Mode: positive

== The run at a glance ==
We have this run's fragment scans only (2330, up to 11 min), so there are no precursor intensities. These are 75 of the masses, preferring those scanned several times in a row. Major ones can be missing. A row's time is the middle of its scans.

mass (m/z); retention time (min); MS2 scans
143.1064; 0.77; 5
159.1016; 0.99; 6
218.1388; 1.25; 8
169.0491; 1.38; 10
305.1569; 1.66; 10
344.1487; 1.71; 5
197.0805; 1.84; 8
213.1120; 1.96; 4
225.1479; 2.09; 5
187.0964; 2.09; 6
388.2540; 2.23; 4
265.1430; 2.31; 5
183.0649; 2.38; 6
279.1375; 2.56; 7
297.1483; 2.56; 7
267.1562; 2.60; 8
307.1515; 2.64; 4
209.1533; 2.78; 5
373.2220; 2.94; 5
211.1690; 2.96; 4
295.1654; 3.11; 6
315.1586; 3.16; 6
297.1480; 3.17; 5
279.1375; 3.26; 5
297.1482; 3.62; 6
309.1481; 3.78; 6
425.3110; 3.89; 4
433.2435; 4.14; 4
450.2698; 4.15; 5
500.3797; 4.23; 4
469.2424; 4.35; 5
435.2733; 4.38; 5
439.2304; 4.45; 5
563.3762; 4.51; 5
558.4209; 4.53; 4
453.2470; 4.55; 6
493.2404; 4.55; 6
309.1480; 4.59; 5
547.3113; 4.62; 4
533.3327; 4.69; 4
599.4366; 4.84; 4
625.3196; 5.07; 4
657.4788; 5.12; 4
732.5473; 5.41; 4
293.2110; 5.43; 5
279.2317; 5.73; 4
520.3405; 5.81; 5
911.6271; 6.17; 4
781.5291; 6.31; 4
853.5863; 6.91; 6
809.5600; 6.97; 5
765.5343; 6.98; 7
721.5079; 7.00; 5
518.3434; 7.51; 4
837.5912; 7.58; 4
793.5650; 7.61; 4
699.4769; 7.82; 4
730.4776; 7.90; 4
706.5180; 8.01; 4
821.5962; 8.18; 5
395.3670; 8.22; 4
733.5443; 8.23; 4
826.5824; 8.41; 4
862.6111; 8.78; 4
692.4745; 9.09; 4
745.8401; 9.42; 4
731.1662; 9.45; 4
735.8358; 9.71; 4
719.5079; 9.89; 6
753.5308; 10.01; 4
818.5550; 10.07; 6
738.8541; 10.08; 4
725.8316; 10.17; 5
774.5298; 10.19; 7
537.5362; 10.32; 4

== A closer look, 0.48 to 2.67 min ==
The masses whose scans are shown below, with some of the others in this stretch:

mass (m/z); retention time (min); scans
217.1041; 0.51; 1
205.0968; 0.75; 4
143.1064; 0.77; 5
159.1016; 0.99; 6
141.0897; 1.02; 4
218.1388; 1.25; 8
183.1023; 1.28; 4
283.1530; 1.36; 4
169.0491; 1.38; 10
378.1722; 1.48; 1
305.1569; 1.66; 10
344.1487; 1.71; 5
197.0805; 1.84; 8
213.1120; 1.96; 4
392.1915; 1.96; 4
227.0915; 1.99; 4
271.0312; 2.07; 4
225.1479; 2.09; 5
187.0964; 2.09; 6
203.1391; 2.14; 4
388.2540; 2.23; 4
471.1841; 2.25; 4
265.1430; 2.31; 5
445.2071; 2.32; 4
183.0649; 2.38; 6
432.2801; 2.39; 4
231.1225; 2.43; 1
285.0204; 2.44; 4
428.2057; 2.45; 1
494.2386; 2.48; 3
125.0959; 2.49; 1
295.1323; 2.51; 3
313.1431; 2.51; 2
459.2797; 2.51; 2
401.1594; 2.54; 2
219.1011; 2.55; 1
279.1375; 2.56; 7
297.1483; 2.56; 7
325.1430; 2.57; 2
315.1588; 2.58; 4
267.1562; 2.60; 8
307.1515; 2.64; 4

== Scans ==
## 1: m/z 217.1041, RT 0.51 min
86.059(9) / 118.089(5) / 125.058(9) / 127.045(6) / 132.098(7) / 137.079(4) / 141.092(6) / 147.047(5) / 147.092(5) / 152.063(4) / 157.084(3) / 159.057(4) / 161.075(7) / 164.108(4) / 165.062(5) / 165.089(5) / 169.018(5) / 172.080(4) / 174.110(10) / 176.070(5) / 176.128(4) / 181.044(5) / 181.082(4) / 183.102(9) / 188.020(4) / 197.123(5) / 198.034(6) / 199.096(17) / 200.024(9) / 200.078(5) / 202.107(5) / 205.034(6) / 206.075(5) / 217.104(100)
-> Best ion formula, uncertain: C6H13N6O3+.

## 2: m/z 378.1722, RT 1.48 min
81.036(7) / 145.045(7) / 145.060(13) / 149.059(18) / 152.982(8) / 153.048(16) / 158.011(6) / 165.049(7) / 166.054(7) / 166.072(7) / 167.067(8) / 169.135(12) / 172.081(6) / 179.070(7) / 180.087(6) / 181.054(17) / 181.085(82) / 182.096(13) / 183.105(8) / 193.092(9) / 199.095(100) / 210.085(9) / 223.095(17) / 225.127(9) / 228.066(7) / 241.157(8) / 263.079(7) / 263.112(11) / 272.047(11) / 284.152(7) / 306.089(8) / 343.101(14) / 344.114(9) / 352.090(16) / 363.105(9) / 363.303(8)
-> Low-mass fragments fit 166.072 C6H8N5O+, 145.060 C5H9N2O3+. No confident formula. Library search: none.

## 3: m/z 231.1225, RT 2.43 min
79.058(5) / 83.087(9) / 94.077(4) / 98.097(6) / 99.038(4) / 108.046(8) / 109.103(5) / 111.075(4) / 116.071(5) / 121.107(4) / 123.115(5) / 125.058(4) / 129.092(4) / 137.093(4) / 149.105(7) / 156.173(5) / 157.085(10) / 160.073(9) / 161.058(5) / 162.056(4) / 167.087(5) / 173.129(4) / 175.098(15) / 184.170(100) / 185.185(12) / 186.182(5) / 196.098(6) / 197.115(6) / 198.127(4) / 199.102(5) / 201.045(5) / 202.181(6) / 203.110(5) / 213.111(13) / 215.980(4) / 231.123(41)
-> Ion formula C11H19O5+; adduct and structure open. A better scan would help confirm this. Much of the strong signal is not assigned to this ion.

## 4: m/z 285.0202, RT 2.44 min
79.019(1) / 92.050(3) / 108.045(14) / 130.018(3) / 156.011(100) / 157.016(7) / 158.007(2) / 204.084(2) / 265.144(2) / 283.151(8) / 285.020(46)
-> Likely Sulfachloropyridazine, Nc1ccc(S(=O)(=O)Nc2ccc(Cl)nn2)cc1 (C10H9ClN4O2S, [M+H]+). Class: Benzene and substituted derivatives.
Candidates for C10H9ClN4O2S [M+H]+, with the chance of each: Sulfachloropyridazine, Nc1ccc(S(=O)(=O)Nc2ccc(Cl)nn2)cc1: 0.90; Sulfaclozine, Nc1ccc(S(=O)(=O)Nc2cncc(Cl)n2)cc1: 0.04; none of these: 0.06
Peak formulas, by exact mass: 108.045 C6H6NO+; 156.011 C6H6NO2S+; 285.020 precursor

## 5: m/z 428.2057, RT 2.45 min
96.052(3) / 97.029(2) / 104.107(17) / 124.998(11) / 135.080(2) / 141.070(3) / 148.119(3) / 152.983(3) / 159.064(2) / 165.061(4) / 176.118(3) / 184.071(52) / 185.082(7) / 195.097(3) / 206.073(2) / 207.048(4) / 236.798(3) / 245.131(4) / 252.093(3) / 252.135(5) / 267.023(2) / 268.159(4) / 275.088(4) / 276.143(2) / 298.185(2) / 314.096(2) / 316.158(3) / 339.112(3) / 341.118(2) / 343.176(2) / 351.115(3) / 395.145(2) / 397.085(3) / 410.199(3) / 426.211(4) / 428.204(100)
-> Best ion formula, uncertain: C17H35NO9P+. A better scan would help confirm this.

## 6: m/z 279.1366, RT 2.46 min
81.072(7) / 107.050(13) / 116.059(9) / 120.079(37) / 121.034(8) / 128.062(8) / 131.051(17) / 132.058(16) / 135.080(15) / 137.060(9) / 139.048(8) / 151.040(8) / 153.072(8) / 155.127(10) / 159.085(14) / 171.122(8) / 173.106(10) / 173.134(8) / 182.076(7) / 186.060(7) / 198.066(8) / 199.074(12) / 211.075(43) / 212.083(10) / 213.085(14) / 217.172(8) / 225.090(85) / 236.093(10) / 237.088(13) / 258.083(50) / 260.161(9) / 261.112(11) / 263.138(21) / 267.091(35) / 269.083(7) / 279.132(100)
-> Precursor loses C3H6 to 237.088, C5H8 to 211.075. Low-mass fragments fit 173.106 C11H13N2+, 135.080 C9H11O+. No confident formula. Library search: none.

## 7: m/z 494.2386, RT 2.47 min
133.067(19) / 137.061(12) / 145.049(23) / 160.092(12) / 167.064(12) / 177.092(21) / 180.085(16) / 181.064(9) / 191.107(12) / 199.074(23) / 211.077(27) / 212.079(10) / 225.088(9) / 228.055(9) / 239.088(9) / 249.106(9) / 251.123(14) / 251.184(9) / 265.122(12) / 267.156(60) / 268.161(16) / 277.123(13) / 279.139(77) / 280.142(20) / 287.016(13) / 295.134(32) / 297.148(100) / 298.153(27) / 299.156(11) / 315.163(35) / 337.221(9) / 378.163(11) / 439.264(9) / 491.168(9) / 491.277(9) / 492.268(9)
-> Ion formula C25H36NO9+; adduct and structure open. A better scan would help confirm this. Much of the strong signal is not assigned to this ion.

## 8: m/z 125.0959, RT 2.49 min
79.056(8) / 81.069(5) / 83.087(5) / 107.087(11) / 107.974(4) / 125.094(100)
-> Ion formula C8H13O+; adduct and structure open.

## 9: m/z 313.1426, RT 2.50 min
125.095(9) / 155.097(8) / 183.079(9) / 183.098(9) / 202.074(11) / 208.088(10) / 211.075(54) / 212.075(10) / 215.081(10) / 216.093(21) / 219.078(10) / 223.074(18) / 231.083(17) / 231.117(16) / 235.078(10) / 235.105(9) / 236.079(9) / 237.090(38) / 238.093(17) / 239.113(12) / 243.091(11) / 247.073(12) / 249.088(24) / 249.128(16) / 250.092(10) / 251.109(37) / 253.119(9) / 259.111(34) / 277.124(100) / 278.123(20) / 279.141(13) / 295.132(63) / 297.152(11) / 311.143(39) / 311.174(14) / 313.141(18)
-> Best ion formula, uncertain: C19H21O4+.

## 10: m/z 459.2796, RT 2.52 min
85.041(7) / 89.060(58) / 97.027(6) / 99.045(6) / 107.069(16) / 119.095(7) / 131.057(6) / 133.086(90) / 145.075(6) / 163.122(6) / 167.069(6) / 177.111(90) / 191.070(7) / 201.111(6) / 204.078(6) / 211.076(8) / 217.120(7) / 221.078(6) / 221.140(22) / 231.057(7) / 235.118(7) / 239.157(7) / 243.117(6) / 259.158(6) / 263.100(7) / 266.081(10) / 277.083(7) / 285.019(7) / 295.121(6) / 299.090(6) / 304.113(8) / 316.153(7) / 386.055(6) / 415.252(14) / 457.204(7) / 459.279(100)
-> Likely decaethylene glycol, OCCOCCOCCOCCOCCOCCOCCOCCOCCOCCO (C20H42O11, [M+H]+). Class: Organooxygen compounds.
Candidates for C20H42O11 [M+H]+, with the chance of each: decaethylene glycol, OCCOCCOCCOCCOCCOCCOCCOCCOCCOCCO: 0.82; none of these: 0.18
Peak formulas, by exact mass: 89.060 C4H9O2+; 99.045 C5H7O2+; 133.086 C6H13O3+; 177.111 C8H17O4+; 191.070 C11H11O3+; 201.111 C10H17O4+; 211.076 C14H11O2+; 235.118 C10H19O6+; 415.252 C18H39O10+ loss of C2H4O; 459.279 precursor

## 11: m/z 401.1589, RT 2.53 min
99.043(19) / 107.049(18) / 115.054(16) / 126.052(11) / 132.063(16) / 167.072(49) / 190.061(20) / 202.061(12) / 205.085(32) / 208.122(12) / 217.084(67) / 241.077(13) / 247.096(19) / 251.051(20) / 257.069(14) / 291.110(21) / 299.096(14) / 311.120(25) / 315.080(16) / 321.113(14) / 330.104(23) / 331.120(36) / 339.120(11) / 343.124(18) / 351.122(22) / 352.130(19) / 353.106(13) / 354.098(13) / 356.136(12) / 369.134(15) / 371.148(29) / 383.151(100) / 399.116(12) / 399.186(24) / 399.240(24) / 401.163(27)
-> Best ion formula, uncertain: C22H25O7+.

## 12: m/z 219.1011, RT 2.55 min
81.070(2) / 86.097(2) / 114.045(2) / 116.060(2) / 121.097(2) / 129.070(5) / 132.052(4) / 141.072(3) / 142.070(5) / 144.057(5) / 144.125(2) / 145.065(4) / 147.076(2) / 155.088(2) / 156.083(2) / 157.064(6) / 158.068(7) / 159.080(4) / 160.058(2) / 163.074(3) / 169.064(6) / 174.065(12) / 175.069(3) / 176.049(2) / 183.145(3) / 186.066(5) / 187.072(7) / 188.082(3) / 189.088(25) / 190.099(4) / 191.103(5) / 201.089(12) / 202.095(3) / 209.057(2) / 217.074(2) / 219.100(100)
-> Ion formula C13H15O3+; adduct and structure open. A better scan would help confirm this.

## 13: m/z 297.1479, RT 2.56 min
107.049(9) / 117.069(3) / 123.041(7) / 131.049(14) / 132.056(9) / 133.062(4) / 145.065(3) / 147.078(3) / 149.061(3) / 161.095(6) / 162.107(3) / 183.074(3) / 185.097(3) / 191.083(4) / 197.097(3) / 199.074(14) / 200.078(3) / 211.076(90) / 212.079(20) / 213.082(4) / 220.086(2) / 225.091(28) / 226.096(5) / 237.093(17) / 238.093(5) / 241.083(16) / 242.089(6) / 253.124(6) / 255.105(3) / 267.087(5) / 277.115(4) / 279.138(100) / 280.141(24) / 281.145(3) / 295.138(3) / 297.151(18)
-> Ion C19H21O3+, likely [M+H]+ of C19H20O3; structure open.

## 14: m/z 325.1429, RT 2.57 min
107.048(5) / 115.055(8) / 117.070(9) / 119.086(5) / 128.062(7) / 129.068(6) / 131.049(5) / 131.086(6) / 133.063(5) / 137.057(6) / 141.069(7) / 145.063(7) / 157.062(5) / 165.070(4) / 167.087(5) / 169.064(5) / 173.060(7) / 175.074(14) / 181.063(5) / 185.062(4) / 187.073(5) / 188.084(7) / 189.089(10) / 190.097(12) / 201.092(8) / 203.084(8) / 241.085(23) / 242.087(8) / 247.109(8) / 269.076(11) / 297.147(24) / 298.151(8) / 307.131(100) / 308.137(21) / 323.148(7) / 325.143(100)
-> Best ion formula, uncertain: C20H21O4+.
Peak formulas, by exact mass: 107.048 C7H7O+; 117.070 C9H9+; 119.086 C9H11+; 131.049 C9H7O+; 131.086 C10H11+; 141.069 C11H9+; 165.070 C13H9+; 169.064 C12H9O+; 173.060 C11H9O2+; 175.074 C11H11O2+; 203.084 C16H11+; 241.085 C15H13O3+ loss of C5H8O; 297.147 C19H21O3+ loss of CO; 307.131 C20H19O3+ loss of H2O; 325.143 precursor

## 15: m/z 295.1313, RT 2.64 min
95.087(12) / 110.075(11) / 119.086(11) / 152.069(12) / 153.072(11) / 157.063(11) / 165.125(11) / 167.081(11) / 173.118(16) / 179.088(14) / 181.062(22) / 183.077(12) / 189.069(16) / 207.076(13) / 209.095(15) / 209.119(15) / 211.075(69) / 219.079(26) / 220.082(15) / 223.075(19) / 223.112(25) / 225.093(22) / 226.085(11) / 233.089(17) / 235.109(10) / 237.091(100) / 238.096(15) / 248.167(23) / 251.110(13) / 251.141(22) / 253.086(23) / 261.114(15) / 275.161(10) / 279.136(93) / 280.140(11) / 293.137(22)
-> Precursor loses CO2 to 251.141, C2H4O2 to 235.109. No confident formula. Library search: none.

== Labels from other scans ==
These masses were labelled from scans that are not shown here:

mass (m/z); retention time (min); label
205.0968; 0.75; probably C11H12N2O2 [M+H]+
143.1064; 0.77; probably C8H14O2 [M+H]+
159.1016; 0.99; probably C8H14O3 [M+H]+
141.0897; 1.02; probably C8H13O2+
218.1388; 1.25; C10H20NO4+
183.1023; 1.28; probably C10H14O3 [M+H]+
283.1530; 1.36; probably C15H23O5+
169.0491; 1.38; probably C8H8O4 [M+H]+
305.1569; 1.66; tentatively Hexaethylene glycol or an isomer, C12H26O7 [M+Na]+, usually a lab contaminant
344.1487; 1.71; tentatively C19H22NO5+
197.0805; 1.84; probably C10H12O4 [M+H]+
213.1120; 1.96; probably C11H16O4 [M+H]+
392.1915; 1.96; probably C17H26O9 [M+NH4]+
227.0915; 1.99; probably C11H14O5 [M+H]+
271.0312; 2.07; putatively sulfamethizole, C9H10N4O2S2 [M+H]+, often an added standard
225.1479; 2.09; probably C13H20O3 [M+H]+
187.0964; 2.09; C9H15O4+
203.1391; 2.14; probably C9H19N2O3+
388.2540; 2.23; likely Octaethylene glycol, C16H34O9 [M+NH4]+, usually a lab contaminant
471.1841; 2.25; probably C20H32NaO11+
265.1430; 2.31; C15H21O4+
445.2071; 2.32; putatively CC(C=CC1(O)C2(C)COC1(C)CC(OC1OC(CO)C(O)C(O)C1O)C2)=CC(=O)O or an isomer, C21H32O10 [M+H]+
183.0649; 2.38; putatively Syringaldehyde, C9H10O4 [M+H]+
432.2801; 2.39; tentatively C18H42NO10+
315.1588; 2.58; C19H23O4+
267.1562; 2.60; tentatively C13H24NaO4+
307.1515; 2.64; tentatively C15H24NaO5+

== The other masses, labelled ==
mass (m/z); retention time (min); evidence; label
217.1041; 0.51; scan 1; tentatively C6H13N6O3+
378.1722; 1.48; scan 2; unknown
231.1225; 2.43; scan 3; probably C11H19O5+ (the spectrum may be mixed)
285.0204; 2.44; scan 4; likely Sulfachloropyridazine, C10H9ClN4O2S [M+H]+, often an added standard
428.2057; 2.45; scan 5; tentatively C17H35NO9P+
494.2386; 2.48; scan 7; probably C25H36NO9+ (the spectrum may be mixed)
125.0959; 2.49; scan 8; probably C8H13O+
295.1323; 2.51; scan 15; unknown
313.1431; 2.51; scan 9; tentatively C19H21O4+
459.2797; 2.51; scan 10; likely decaethylene glycol, C20H42O11 [M+H]+, usually a lab contaminant
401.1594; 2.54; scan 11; tentatively C22H25O7+
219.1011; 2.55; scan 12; probably C13H15O3+
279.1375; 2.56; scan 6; unknown
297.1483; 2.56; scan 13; probably C19H20O3 [M+H]+
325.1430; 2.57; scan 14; tentatively C20H21O4+